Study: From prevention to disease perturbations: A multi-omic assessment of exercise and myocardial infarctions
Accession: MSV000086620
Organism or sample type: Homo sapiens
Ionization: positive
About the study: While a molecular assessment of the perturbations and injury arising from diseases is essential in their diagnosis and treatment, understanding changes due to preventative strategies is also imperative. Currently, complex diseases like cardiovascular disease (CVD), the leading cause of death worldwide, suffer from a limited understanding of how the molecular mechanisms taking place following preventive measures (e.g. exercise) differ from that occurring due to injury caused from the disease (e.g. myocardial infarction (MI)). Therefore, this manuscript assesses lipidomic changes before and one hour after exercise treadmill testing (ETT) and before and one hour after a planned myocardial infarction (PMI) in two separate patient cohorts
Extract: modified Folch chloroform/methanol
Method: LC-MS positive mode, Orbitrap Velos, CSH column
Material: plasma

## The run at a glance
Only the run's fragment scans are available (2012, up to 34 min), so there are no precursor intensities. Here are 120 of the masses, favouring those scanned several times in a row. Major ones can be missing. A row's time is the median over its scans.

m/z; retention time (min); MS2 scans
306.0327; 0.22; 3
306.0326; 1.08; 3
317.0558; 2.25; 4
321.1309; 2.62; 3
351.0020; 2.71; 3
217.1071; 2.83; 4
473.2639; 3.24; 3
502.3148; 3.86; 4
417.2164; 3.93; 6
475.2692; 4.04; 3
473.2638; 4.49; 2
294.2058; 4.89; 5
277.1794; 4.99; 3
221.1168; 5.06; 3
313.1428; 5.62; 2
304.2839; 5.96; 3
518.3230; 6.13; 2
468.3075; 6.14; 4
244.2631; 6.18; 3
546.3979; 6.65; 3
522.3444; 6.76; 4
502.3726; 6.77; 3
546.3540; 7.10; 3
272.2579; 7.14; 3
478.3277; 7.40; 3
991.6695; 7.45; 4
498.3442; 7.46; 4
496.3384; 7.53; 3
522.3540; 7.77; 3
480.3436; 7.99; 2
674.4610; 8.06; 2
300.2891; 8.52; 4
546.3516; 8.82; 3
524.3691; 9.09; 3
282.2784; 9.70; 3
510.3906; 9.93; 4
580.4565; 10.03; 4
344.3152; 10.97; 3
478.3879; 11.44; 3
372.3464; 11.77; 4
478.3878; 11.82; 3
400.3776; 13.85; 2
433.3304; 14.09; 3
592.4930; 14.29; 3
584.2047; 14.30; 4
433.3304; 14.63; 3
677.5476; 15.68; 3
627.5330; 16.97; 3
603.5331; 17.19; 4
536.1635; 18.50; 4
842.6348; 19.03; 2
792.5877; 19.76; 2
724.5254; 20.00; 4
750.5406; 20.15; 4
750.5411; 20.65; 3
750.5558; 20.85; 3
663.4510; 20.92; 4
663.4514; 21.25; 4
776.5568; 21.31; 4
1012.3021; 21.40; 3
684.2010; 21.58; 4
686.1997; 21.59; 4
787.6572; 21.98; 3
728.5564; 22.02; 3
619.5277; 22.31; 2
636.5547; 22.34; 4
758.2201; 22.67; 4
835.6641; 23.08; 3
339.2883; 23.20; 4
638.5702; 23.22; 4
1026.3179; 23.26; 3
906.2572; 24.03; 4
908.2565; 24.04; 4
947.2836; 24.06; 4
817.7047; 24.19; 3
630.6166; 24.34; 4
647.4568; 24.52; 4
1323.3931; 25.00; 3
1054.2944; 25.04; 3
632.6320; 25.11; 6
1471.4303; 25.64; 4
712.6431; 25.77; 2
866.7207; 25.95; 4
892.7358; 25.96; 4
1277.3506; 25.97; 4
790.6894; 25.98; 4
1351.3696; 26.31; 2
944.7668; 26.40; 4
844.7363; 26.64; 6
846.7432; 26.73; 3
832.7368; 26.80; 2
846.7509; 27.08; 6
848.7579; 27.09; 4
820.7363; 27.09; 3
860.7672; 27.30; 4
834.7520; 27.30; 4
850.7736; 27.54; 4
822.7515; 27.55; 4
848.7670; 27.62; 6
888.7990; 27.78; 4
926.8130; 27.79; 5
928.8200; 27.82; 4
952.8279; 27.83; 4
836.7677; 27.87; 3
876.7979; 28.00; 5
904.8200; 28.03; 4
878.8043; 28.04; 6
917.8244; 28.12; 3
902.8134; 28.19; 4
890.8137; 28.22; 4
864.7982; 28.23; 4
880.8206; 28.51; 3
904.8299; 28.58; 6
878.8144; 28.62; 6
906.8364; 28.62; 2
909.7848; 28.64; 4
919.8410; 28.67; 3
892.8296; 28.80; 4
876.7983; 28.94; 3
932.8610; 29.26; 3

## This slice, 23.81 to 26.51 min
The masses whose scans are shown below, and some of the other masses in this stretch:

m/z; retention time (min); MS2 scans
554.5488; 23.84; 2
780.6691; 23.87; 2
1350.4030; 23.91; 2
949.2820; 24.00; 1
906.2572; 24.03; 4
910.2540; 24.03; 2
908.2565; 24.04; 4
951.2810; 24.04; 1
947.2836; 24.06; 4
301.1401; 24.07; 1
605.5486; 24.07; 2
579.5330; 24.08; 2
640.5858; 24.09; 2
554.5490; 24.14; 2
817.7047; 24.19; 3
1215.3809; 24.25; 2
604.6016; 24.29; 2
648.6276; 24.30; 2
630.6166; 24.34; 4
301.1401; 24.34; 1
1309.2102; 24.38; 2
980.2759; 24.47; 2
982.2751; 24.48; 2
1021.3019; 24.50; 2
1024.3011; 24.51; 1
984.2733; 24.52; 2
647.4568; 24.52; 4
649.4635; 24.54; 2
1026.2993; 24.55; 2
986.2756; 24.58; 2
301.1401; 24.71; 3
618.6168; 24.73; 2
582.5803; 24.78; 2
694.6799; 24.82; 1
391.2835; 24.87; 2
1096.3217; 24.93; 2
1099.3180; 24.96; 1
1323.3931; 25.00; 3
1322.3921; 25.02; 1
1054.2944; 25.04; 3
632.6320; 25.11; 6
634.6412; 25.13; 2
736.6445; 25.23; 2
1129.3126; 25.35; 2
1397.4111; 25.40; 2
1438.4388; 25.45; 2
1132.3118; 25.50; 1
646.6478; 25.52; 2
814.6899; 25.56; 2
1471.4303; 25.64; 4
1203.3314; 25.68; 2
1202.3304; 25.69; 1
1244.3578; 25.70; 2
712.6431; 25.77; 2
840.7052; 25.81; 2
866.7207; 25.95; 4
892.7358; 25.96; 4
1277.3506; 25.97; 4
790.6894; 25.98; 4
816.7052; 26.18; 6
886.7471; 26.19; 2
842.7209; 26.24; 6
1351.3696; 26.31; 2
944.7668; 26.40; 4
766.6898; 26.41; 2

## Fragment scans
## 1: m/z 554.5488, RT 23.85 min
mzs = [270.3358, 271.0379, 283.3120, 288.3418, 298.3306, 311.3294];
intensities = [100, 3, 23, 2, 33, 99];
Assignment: Ion formula probably C35H72NO3+.

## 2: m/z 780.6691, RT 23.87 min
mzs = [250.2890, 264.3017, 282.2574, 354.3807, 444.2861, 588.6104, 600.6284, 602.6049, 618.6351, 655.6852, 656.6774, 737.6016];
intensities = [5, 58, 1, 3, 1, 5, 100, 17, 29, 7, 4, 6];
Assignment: The ion is C47H90NO7+. This scan alone may not settle the call.

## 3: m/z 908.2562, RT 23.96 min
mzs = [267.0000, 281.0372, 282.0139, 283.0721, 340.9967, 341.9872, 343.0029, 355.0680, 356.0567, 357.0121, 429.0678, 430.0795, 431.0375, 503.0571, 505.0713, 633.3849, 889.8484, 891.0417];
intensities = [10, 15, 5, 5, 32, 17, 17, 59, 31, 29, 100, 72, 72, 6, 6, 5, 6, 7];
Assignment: Reads as siloxane background ion. This scan alone may not settle the call.

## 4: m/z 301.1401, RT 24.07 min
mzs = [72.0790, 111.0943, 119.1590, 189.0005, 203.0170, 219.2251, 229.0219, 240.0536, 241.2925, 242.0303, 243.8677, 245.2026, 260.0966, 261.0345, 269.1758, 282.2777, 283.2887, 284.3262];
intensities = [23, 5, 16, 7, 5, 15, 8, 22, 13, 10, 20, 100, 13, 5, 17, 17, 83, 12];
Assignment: Ion formula probably C16H22NaO4+. This scan alone may not settle the call.

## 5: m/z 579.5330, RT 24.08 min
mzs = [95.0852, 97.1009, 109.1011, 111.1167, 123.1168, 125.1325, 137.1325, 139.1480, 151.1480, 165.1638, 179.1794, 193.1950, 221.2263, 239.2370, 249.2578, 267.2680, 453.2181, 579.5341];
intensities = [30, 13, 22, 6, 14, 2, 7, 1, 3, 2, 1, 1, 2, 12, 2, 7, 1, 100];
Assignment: The ion is C37H71O4+.
Annotated peaks: 95.0852 C7H11+ | 97.1009 C7H13+ | 109.1011 C8H13+ | 111.1167 C8H15+ | 123.1168 C9H15+ | 125.1325 C9H17+ | 137.1325 C10H17+ | 151.1480 C11H19+ | 165.1638 C12H21+ | 221.2263 C16H29+ | 239.2370 C16H31O+ | 249.2578 C18H33+ | 267.2680 C18H35O+ | 579.5341 C37H71O4+ precursor

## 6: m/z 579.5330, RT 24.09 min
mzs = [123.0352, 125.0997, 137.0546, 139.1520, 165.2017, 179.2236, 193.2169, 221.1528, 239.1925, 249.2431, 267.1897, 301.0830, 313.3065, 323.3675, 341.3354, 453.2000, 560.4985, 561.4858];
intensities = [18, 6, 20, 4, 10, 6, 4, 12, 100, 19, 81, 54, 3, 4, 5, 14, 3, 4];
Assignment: The ion is C37H71O4+. This scan alone may not settle the call. Some main peaks are unassigned, so the spectrum may be mixed.

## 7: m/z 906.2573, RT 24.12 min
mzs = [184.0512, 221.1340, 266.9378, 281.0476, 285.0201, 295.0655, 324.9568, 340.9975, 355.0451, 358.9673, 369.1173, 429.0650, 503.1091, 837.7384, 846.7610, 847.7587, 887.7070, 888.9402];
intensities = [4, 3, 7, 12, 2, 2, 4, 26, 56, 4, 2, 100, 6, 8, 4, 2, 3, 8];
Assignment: Reads as siloxane background ion. This scan alone may not settle the call.

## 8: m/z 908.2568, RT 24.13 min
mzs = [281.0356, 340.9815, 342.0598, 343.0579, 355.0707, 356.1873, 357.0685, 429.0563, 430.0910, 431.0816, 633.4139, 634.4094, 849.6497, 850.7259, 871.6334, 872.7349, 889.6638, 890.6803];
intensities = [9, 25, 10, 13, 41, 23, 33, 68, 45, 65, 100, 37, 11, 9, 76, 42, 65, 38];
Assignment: Reads as siloxane background ion. This scan alone may not settle the call.

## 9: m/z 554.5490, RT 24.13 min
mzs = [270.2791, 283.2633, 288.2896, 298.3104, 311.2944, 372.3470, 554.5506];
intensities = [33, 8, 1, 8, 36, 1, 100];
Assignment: Ion formula probably C35H72NO3+. This scan alone may not settle the call.
Annotated peaks: 270.2791 C17H36NO+ | 283.2633 C18H35O2+ | 298.3104 C19H40NO+ | 311.2944 C20H39O2+ | 554.5506 C35H72NO3+ precursor

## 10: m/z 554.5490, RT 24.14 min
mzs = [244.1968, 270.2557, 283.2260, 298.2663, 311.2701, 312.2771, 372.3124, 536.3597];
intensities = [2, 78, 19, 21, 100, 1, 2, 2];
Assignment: Ion formula probably C35H72NO3+. This scan alone may not settle the call.

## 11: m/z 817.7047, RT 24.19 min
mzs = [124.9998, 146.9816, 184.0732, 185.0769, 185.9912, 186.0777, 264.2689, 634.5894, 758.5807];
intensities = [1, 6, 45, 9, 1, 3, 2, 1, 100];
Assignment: Ion formula probably C47H96N2O6P+. What was isolated is the M+2 isotope of that ion.

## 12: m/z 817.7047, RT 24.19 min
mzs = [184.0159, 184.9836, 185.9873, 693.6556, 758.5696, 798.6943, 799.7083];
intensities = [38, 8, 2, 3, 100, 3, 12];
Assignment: Ion formula probably C47H96N2O6P+. What was isolated is the M+2 isotope of that ion.

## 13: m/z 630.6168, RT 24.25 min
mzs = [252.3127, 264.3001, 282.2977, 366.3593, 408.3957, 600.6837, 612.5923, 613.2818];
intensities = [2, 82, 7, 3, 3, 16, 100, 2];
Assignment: The ion is C42H80NO2+. This scan alone may not settle the call. Some main peaks are unassigned, so the spectrum may be mixed.

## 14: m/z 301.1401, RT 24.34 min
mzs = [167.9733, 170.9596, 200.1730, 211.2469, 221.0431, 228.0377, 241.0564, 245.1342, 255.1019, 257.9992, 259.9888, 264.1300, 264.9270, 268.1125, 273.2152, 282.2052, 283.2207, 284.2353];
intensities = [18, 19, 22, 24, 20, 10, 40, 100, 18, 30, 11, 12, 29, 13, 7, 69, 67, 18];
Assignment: Ion formula probably C16H22NaO4+. This scan alone may not settle the call.

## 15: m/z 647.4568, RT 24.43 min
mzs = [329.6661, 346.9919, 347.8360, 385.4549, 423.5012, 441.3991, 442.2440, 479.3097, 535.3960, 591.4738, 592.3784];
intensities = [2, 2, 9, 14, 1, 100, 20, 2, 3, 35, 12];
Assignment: The ion is C42H64O3P+. This scan alone may not settle the call. Some main peaks are unassigned, so the spectrum may be mixed.

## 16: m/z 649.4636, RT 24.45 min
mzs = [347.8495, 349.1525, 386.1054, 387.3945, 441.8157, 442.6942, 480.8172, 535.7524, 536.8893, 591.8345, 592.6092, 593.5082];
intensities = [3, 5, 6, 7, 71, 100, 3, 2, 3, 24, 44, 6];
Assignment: Ion formula probably C42H64O3P+. What was isolated is the M+2 isotope of that ion.

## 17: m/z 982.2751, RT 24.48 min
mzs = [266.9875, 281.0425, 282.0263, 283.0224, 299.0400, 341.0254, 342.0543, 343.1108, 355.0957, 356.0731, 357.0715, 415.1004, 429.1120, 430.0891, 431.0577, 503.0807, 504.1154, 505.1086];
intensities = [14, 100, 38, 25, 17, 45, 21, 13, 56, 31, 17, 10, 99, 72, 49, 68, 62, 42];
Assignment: Reads as siloxane background ion. This scan alone may not settle the call.

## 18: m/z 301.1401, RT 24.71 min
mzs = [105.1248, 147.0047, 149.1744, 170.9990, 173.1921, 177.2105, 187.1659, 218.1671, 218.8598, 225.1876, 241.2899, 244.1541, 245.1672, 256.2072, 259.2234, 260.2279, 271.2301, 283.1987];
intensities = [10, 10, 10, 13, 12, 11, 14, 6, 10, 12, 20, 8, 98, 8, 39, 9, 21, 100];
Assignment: Ion formula probably C16H22NaO4+. This scan alone may not settle the call.

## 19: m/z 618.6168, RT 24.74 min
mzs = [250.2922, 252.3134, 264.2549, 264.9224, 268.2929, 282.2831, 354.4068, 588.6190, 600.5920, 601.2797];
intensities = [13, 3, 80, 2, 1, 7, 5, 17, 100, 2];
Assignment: The ion is C41H80NO2+. This scan alone may not settle the call. Some main peaks are unassigned, so the spectrum may be mixed.

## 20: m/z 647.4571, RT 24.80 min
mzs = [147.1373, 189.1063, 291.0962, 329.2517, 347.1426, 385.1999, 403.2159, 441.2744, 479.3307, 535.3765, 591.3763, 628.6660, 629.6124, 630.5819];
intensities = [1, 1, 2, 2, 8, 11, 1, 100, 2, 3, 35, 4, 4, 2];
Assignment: The ion is C42H64O3P+. This scan alone may not settle the call.

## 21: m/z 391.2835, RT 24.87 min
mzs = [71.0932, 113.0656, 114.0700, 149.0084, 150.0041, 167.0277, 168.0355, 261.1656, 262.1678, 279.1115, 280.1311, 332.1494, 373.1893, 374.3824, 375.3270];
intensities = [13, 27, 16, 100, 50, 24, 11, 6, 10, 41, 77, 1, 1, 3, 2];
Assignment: Ion formula probably C24H39O4+. This scan alone may not settle the call. Some main peaks are unassigned, so the spectrum may be mixed.

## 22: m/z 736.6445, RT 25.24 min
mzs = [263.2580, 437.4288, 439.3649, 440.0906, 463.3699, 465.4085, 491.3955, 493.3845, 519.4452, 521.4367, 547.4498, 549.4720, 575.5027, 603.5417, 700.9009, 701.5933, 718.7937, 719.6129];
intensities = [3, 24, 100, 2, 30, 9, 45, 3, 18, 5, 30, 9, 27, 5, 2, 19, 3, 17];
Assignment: The ion is C45H86NO6+. Likely class: Glycerolipids.
Annotated peaks: 491.3955 C30H53NO4+• | 575.5027 C37H67O4+

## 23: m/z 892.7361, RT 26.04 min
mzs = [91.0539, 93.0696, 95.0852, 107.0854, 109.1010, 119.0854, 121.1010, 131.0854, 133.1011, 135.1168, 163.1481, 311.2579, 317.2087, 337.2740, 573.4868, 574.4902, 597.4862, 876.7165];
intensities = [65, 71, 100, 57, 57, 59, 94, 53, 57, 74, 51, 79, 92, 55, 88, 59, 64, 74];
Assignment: Level 3: TG 54:8 | C57H94O6 | [M+NH4]+. Only the total of carbons and double bonds is known.
Annotated peaks: 91.0539 C7H7+ | 93.0696 C7H9+ | 95.0852 C7H11+ | 107.0854 C8H11+ | 109.1010 C8H13+ | 119.0854 C9H11+ | 121.1010 C9H13+ | 131.0854 C10H11+ | 133.1011 C10H13+ | 135.1168 C10H15+ | 163.1481 C12H19+ | 311.2579 C19H35O3+ | 337.2740 C21H37O3+ | 573.4868 C37H65O4+ | 597.4862 C39H65O4+ | 876.7165 C57H96O6+•

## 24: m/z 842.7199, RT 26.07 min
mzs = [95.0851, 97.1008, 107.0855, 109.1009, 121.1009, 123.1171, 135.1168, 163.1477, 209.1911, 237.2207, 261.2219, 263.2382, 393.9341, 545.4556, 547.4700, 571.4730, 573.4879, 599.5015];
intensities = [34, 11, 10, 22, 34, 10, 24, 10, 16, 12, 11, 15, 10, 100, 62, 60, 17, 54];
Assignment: Lipid: TG 50:5 (C53H92O6, [M+NH4]+). Sum composition; the individual chains are not resolved.
Annotated peaks: 95.0851 C7H11+ | 97.1008 C7H13+ | 107.0855 C8H11+ | 109.1009 C8H13+ | 121.1009 C9H13+ | 123.1171 C9H15+ | 135.1168 C10H15+ | 163.1477 C12H19+ | 237.2207 C16H29O+ | 261.2219 C18H29O+ | 545.4556 C35H61O4+ | 547.4700 C35H63O4+ | 571.4730 C37H63O4+ | 573.4879 C37H65O4+ | 599.5015 C39H67O4+

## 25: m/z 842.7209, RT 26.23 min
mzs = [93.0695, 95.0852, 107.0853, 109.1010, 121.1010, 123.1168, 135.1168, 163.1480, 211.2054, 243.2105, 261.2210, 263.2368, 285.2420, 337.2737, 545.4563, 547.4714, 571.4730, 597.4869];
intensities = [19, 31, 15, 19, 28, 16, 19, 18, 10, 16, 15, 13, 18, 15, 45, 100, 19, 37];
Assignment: triacylglycerol; TG 50:5; C53H92O6; [M+NH4]+. Sum composition; the individual chains are not resolved.
Annotated peaks: 93.0695 C7H9+ | 95.0852 C7H11+ | 107.0853 C8H11+ | 109.1010 C8H13+ | 121.1010 C9H13+ | 123.1168 C9H15+ | 135.1168 C10H15+ | 163.1480 C12H19+ | 211.2054 C14H27O+ | 243.2105 C18H27+ | 261.2210 C18H29O+ | 263.2368 C18H31O+ | 285.2420 C17H33O3+ | 337.2737 C21H37O3+ | 545.4563 C35H61O4+ | 547.4714 C35H63O4+ | 571.4730 C37H63O4+ | 597.4869 C39H65O4+

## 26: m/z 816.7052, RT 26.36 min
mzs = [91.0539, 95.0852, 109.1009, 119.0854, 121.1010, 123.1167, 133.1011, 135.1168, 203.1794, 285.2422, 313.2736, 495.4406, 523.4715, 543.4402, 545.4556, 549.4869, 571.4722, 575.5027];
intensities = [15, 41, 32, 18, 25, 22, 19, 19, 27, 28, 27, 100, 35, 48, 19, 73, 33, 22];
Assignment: [M+NH4]+ of TG 48:4, C51H90O6 (rule-based lipid annotation). Only the total of carbons and double bonds is known.
Annotated peaks: 91.0539 C7H7+ | 95.0852 C7H11+ | 109.1009 C8H13+ | 119.0854 C9H11+ | 121.1010 C9H13+ | 123.1167 C9H15+ | 133.1011 C10H13+ | 135.1168 C10H15+ | 203.1794 C15H23+ | 285.2422 C17H33O3+ | 313.2736 C19H37O3+ | 495.4406 C31H59O4+ | 523.4715 C33H63O4+ | 543.4402 C35H59O4+ | 545.4556 C35H61O4+ | 549.4869 C35H65O4+ | 571.4722 C37H63O4+ | 575.5027 C37H67O4+

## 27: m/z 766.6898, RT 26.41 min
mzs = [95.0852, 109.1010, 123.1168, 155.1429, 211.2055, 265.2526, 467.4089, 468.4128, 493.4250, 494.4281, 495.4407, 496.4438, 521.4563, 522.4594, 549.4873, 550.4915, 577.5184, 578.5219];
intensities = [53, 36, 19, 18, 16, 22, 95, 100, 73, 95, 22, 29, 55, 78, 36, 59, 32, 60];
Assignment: [M+NH4]+ of TG 44:1, C47H88O6 (rule-based lipid annotation).
Annotated peaks: 95.0852 C7H11+ | 109.1010 C8H13+ | 123.1168 C9H15+ | 155.1429 C10H19O+ | 211.2055 C14H27O+ | 265.2526 C18H33O+ | 467.4089 C29H55O4+ | 493.4250 C31H57O4+ | 495.4407 C31H59O4+ | 521.4563 C33H61O4+ | 549.4873 C35H65O4+ | 577.5184 C37H69O4+

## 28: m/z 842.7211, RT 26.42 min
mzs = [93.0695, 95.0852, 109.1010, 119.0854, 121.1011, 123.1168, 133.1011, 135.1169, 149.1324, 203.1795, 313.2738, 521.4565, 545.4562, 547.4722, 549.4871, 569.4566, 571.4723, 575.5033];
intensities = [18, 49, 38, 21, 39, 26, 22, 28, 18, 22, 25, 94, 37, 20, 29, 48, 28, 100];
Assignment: [M+NH4]+ of TG 50:5, C53H92O6 (rule-based lipid annotation).
Annotated peaks: 93.0695 C7H9+ | 95.0852 C7H11+ | 109.1010 C8H13+ | 119.0854 C9H11+ | 121.1011 C9H13+ | 123.1168 C9H15+ | 133.1011 C10H13+ | 135.1169 C10H15+ | 149.1324 C11H17+ | 203.1795 C15H23+ | 313.2738 C19H37O3+ | 521.4565 C33H61O4+ | 545.4562 C35H61O4+ | 547.4722 C35H63O4+ | 549.4871 C35H65O4+ | 569.4566 C37H61O4+ | 571.4723 C37H63O4+ | 575.5033 C37H67O4+

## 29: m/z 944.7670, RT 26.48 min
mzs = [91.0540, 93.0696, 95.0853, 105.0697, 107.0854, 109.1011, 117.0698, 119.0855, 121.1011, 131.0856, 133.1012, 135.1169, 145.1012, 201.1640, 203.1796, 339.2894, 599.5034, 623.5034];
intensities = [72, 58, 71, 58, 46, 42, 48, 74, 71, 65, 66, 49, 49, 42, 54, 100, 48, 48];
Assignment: Level 3: TG 58:10 | C61H98O6 | [M+NH4]+.
Annotated peaks: 91.0540 C7H7+ | 93.0696 C7H9+ | 95.0853 C7H11+ | 105.0697 C8H9+ | 107.0854 C8H11+ | 109.1011 C8H13+ | 117.0698 C9H9+ | 119.0855 C9H11+ | 121.1011 C9H13+ | 131.0856 C10H11+ | 133.1012 C10H13+ | 135.1169 C10H15+ | 145.1012 C11H13+ | 201.1640 C15H21+ | 203.1796 C15H23+ | 339.2894 C21H39O3+ | 599.5034 C39H67O4+ | 623.5034 C41H67O4+

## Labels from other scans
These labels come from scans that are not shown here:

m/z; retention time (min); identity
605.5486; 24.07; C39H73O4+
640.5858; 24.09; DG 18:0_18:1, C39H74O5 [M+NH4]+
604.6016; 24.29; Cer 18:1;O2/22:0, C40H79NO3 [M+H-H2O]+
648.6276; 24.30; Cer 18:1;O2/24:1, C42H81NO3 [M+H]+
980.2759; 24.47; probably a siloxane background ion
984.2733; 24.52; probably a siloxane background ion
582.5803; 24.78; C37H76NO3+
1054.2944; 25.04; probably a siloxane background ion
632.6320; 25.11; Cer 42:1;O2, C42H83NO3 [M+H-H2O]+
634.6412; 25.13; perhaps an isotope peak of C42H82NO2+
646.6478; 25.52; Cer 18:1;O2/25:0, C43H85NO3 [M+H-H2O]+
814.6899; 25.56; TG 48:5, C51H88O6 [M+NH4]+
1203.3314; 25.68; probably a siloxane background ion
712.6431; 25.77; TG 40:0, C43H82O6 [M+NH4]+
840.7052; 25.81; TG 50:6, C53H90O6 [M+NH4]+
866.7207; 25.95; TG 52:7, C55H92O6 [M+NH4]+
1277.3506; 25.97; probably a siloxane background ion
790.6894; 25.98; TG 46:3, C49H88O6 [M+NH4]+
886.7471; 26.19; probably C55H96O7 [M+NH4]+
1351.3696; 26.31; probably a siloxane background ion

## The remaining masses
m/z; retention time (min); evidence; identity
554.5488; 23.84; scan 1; tentatively C35H72NO3+
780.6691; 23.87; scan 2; probably C47H90NO7+
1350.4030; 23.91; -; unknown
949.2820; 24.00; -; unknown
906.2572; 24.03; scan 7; probably a siloxane background ion
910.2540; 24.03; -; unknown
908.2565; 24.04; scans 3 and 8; probably a siloxane background ion
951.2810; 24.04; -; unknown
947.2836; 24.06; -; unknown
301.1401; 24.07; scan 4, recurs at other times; tentatively C16H22NaO4+ (perhaps background, or a peak's tail)
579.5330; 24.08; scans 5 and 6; C37H71O4+
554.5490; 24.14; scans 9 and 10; tentatively C35H72NO3+
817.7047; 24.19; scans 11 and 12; perhaps an isotope peak of C47H96N2O6P+
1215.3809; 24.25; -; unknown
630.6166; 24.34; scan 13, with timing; probably [M+H-H2O]+ of the molecule that gives 648.6276 (Cer 18:1;O2/24:1)
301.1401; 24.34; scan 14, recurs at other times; tentatively C16H22NaO4+ (perhaps background, or a peak's tail)
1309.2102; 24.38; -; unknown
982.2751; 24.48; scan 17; probably a siloxane background ion
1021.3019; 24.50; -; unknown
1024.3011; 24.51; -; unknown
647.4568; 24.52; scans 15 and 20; probably C42H64O3P+ (the spectrum may be mixed)
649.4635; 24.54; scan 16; perhaps an isotope peak of C42H64O3P+
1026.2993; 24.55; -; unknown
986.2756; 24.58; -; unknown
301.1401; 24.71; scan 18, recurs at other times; tentatively C16H22NaO4+ (perhaps background, or a peak's tail)
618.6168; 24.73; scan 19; probably C41H80NO2+ (the spectrum may be mixed)
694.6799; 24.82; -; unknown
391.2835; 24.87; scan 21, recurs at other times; tentatively C24H39O4+ (the spectrum may be mixed) (perhaps background, or a peak's tail)
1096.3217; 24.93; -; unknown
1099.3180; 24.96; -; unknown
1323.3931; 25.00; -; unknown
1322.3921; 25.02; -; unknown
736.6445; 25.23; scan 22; C45H86NO6+
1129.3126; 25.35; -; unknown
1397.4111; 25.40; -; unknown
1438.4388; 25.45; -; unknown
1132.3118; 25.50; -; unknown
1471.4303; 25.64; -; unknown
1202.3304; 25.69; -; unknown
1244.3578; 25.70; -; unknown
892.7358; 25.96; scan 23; TG 54:8, C57H94O6 [M+NH4]+
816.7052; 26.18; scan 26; TG 48:4, C51H90O6 [M+NH4]+
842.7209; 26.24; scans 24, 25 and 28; TG 50:5, C53H92O6 [M+NH4]+
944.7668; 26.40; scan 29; TG 58:10, C61H98O6 [M+NH4]+
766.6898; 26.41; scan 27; TG 44:1, C47H88O6 [M+NH4]+

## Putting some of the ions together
- At 24.30 min, 2 masses probably come from one molecule, Cer 18:1;O2/24:1 (C42H81NO3): 648.6276 [M+H]+ and 630.6166 [M+H-H2O]+.